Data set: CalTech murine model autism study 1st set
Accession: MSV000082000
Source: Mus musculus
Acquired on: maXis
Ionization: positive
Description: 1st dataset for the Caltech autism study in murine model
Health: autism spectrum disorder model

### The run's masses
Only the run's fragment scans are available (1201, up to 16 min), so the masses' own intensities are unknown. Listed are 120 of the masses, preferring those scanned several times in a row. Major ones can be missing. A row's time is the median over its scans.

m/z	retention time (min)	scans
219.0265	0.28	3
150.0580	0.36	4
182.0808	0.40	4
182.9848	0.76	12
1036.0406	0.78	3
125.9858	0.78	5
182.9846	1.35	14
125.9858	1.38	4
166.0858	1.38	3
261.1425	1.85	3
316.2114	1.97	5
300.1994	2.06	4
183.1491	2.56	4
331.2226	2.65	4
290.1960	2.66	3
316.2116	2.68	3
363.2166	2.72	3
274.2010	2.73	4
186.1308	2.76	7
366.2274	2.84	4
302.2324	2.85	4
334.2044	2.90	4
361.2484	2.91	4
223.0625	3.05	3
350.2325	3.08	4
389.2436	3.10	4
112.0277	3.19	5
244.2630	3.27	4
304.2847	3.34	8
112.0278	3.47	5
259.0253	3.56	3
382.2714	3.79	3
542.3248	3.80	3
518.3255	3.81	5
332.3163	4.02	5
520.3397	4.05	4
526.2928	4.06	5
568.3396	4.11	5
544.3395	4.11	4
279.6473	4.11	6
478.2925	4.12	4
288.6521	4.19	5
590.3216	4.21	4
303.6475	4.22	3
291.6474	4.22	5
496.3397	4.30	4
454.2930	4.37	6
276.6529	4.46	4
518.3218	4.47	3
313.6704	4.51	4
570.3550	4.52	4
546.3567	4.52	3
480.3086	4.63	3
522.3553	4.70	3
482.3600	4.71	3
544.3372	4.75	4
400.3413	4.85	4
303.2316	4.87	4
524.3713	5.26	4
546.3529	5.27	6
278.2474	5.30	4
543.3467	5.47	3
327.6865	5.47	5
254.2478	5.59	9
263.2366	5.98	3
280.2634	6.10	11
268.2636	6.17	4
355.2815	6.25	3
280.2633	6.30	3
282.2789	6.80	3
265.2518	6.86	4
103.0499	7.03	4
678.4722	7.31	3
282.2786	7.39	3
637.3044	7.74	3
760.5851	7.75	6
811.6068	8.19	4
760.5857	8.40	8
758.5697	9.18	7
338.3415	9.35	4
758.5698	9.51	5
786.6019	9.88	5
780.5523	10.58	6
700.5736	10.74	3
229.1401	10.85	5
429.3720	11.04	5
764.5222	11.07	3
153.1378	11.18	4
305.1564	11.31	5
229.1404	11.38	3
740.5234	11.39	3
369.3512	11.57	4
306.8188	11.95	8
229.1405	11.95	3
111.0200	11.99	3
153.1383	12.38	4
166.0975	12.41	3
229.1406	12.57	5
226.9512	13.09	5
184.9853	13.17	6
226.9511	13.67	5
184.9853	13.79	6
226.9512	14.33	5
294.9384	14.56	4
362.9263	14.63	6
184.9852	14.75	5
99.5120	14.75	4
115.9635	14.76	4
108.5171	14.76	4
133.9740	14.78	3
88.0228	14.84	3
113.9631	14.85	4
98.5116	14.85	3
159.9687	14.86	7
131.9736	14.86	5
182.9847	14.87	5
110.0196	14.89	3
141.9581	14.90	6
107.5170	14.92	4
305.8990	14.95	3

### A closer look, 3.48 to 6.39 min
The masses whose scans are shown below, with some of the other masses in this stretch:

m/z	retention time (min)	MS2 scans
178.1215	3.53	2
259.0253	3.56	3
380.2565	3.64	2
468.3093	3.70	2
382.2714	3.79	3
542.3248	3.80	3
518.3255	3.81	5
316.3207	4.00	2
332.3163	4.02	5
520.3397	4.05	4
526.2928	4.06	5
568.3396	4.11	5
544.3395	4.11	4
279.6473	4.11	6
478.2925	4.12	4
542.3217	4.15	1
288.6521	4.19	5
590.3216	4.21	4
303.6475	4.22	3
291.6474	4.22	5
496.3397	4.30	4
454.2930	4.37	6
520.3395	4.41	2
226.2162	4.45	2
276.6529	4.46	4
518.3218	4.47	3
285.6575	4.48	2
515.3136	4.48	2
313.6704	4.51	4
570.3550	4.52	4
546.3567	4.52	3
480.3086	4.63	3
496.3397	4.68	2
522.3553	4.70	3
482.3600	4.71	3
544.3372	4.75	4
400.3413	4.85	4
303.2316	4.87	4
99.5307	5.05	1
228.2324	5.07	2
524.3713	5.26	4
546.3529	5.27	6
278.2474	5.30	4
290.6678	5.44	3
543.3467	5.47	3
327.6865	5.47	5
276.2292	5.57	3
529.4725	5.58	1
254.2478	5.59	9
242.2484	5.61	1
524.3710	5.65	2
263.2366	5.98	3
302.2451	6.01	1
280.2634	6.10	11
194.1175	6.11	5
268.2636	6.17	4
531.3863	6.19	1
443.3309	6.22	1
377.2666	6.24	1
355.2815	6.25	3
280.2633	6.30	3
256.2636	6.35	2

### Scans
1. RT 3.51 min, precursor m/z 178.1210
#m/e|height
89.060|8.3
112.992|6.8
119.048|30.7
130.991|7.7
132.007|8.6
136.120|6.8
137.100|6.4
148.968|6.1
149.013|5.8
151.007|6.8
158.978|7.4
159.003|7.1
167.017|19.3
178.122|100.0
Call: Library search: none. No formula scored well. Losses from the precursor: C3H9N to 119.048.

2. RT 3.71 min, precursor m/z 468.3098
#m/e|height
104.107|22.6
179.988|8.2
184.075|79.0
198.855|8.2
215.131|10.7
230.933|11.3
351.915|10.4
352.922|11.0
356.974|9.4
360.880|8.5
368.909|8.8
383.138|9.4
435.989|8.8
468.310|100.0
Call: Ion formula C22H47NO7P+; adduct and structure open. This scan alone may not settle the call.

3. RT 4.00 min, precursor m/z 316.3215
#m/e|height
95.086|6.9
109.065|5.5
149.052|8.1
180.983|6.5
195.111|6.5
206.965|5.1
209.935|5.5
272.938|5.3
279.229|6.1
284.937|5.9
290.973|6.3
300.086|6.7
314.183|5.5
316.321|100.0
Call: Ion formula probably C19H42NO2+. This scan alone may not settle the call.

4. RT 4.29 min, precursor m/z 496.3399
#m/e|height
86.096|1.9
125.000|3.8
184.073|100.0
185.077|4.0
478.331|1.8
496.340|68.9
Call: Ion formula C24H51NO7P+; adduct and structure open.

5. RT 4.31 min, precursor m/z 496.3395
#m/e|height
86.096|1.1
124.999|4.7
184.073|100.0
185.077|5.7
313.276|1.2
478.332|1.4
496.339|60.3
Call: Ion formula C24H51NO7P+; adduct and structure open.

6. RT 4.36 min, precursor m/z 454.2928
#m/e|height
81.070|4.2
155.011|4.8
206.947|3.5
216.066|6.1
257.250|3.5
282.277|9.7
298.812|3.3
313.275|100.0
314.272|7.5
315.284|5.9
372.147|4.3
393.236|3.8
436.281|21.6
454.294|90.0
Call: Fragments are those of a lysophosphatidylethanolamine. Mass fits LPE 16:0, C21H44NO7P, as [M+H]+. Branching and the place of the chain on the backbone are not determined.

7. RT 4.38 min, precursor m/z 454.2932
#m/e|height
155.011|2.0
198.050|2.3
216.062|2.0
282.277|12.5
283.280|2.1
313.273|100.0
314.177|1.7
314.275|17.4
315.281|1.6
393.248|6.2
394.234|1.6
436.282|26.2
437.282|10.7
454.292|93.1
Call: [M+H]+ of LPE 16:0, C21H44NO7P (rule-based lipid annotation). The spectrum gives chain length, not branching or attachment site.

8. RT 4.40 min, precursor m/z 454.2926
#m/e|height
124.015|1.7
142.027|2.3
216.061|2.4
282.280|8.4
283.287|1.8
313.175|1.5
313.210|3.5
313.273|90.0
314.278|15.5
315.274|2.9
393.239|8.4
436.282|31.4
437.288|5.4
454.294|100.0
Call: Lipid: LPE 16:0 (C21H44NO7P, [M+H]+). Branching and the place of the chain on the backbone are not determined.

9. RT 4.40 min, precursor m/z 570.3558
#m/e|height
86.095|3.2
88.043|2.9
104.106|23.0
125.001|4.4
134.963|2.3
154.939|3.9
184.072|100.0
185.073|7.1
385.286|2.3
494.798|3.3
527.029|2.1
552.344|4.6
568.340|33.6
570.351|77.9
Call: [M+H]+ of LPC 22:5, C30H52NO7P (rule-based lipid annotation).

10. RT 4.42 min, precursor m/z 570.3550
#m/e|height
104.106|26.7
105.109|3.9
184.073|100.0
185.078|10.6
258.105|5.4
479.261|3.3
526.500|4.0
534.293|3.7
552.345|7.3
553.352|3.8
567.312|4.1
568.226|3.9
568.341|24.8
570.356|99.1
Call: lysophosphatidylcholine; LPC 22:5; C30H52NO7P; [M+H]+. The chain is known only by its carbons and double bonds.

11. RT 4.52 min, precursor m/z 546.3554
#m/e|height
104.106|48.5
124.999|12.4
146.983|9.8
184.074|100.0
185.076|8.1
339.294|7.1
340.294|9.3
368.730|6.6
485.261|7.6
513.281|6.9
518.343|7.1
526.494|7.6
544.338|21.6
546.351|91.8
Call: Probably LPC 20:3, C28H52NO7P, as [M+H]+.

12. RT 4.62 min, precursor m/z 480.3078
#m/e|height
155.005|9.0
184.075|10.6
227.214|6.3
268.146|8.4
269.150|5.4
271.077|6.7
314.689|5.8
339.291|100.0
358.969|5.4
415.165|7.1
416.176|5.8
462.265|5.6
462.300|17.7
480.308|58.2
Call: Ion formula C23H47NO7P+; adduct and structure open.

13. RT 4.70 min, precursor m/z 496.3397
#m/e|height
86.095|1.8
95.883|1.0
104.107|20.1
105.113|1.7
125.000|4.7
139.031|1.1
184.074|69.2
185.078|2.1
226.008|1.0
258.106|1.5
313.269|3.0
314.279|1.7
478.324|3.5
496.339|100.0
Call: [M+H]+ of LPC 16:0, C24H50NO7P (rule-based lipid annotation).

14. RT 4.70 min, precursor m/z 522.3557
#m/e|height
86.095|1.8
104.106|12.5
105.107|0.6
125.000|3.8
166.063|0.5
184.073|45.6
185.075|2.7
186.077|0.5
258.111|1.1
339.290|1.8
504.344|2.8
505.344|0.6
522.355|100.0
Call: [M+H]+ of LPC 18:1, C26H52NO7P (rule-based lipid annotation). Double-bond position and branching are not determined.

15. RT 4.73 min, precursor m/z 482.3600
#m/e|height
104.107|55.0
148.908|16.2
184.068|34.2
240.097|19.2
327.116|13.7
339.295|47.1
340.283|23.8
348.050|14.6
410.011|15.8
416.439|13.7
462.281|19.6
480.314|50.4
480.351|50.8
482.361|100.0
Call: Ion formula probably C24H53NO6P+. This spectrum alone may not be enough to confirm it. Much of the strong signal is not assigned to this ion.

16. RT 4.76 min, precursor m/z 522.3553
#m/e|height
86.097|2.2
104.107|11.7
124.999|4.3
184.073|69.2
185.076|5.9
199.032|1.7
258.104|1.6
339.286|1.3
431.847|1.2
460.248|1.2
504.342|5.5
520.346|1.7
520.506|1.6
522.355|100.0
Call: [M+H]+ of LPC 18:1, C26H52NO7P (rule-based lipid annotation). The chain is known only by its carbons and double bonds.

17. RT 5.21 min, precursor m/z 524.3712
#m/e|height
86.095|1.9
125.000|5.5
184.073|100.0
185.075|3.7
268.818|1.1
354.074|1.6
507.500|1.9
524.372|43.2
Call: Ion formula C26H55NO7P+; adduct and structure open.

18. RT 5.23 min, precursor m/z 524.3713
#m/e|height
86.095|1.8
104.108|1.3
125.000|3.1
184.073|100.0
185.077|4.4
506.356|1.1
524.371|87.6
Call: Ion formula C26H55NO7P+; adduct and structure open.

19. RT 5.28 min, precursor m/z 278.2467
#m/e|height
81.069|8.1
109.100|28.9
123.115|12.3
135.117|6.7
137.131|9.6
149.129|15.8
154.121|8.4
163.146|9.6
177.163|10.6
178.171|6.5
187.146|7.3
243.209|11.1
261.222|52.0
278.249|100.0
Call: Ion formula probably C18H32NO+. This scan alone may not settle the call.

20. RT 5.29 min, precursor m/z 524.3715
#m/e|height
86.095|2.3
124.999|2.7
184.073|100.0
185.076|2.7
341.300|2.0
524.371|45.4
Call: Ion formula C26H55NO7P+; adduct and structure open. Class: Glycerophospholipids.

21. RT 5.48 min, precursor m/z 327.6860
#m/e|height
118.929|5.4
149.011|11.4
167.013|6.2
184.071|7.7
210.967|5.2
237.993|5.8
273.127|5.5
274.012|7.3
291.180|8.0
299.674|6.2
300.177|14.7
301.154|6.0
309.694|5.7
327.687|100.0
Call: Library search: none. No formula scored well.

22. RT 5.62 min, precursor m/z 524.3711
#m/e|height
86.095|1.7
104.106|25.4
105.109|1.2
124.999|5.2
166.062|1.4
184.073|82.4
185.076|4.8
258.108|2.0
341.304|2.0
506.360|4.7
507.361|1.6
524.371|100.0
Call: Fragments are those of a lysophosphatidylcholine. Mass fits LPC 18:0, C26H54NO7P, as [M+H]+.

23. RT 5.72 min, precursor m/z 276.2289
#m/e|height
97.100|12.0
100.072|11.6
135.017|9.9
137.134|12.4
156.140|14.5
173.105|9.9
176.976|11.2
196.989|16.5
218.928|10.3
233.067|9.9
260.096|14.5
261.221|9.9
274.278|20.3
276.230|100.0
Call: Ion formula probably C16H31NNaO+. This ion alone may not settle the call.

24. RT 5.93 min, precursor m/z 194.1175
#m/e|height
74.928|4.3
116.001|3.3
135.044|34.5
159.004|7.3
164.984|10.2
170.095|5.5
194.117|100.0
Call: Ion formula C11H16NO2+; adduct and structure open.

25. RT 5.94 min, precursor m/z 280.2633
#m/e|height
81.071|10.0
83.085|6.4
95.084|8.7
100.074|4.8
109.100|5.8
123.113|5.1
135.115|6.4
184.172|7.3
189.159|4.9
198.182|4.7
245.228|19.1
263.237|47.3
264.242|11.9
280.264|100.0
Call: Ion formula C18H34NO+; adduct and structure open.

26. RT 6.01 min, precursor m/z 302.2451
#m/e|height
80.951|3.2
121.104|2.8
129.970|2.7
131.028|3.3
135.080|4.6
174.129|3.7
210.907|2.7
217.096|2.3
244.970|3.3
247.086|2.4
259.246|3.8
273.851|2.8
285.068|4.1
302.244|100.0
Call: Ion formula C18H33NNaO+; adduct and structure open. This ion alone may not settle the call.

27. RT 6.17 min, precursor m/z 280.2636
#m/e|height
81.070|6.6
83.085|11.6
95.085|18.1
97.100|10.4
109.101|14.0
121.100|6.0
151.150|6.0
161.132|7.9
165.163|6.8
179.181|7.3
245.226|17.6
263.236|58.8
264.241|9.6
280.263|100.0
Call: Ion formula C18H34NO+; adduct and structure open.

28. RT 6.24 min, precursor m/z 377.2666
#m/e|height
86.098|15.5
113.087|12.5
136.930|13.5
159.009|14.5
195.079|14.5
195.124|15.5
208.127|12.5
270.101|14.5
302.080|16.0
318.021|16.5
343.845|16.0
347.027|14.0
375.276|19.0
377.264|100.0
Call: Ion formula probably C21H38NaO4+. This ion alone may not settle the call. Much of the strong signal is not assigned to this ion.

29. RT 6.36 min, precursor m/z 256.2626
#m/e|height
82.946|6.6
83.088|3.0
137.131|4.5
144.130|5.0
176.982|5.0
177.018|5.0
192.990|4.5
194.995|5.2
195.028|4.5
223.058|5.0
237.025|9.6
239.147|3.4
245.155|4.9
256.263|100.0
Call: Ion formula probably C16H34NO+. This scan alone may not settle the call.

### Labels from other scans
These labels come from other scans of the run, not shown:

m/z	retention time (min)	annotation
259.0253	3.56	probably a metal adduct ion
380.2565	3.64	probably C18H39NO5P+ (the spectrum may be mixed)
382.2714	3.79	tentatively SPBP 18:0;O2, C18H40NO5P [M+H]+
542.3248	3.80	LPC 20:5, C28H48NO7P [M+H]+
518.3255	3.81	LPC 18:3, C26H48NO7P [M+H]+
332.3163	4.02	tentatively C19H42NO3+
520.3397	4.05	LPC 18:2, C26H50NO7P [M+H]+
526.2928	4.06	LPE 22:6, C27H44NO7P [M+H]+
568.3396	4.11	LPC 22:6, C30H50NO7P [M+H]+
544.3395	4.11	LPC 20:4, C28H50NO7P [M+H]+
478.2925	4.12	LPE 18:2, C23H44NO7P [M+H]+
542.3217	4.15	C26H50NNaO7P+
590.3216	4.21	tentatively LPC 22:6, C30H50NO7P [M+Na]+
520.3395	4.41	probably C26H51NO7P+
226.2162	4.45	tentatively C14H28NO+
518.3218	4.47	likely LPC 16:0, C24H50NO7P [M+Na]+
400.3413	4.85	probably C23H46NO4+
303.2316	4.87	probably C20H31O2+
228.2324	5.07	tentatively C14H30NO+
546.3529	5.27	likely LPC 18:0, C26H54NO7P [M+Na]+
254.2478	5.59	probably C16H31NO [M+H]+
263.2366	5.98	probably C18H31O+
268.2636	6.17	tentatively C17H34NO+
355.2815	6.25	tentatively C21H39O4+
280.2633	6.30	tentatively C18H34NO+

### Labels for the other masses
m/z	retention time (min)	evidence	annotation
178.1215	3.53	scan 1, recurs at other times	unassigned (perhaps background, or a peak's tail)
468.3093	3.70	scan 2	probably C22H47NO7P+
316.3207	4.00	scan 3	tentatively C19H42NO2+
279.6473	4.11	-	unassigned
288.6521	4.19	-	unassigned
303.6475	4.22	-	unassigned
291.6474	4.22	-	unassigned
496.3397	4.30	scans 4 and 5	C24H51NO7P+
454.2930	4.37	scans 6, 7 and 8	LPE 16:0, C21H44NO7P [M+H]+
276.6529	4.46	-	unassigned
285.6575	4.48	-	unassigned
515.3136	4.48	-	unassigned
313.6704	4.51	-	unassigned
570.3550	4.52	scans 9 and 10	LPC 22:5, C30H52NO7P [M+H]+
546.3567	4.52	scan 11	likely LPC 20:3, C28H52NO7P [M+H]+
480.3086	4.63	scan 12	probably C23H47NO7P+
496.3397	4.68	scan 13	LPC 16:0, C24H50NO7P [M+H]+
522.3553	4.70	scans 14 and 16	LPC 18:1, C26H52NO7P [M+H]+
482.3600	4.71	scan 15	tentatively C24H53NO6P+ (the spectrum may be mixed)
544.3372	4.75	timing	probably [M+Na]+ of the molecule that gives 522.3553 (LPC 18:1)
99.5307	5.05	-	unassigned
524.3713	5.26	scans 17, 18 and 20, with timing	probably [M+H]+ of the molecule that gives 546.3529 (likely LPC 18:0)
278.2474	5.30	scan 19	tentatively C18H32NO+
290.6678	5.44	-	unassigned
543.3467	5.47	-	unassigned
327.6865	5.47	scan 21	unassigned
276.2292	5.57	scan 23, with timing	probably [M+Na]+ of the molecule that gives 254.2478 (C16H31NO)
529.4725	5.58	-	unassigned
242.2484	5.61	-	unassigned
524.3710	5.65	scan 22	LPC 18:0, C26H54NO7P [M+H]+
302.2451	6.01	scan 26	probably C18H33NNaO+
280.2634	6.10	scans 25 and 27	C18H34NO+
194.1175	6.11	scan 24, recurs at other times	C11H16NO2+ (perhaps background, or a peak's tail)
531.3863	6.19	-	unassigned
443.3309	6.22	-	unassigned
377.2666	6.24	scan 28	tentatively C21H38NaO4+ (the spectrum may be mixed)
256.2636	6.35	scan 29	tentatively C16H34NO+

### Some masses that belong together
- At 4.70 min, 2 masses probably come from one molecule, LPC 18:1 (C26H52NO7P): 522.3553 [M+H]+ and 544.3372 [M+Na]+.
- At 5.27 min, 2 masses probably come from one molecule, likely LPC 18:0 (C26H54NO7P): 546.3529 [M+Na]+ and 524.3713 [M+H]+.
- At 5.59 min, 2 masses probably come from one molecule, C16H31NO: 254.2478 [M+H]+ and 276.2292 [M+Na]+.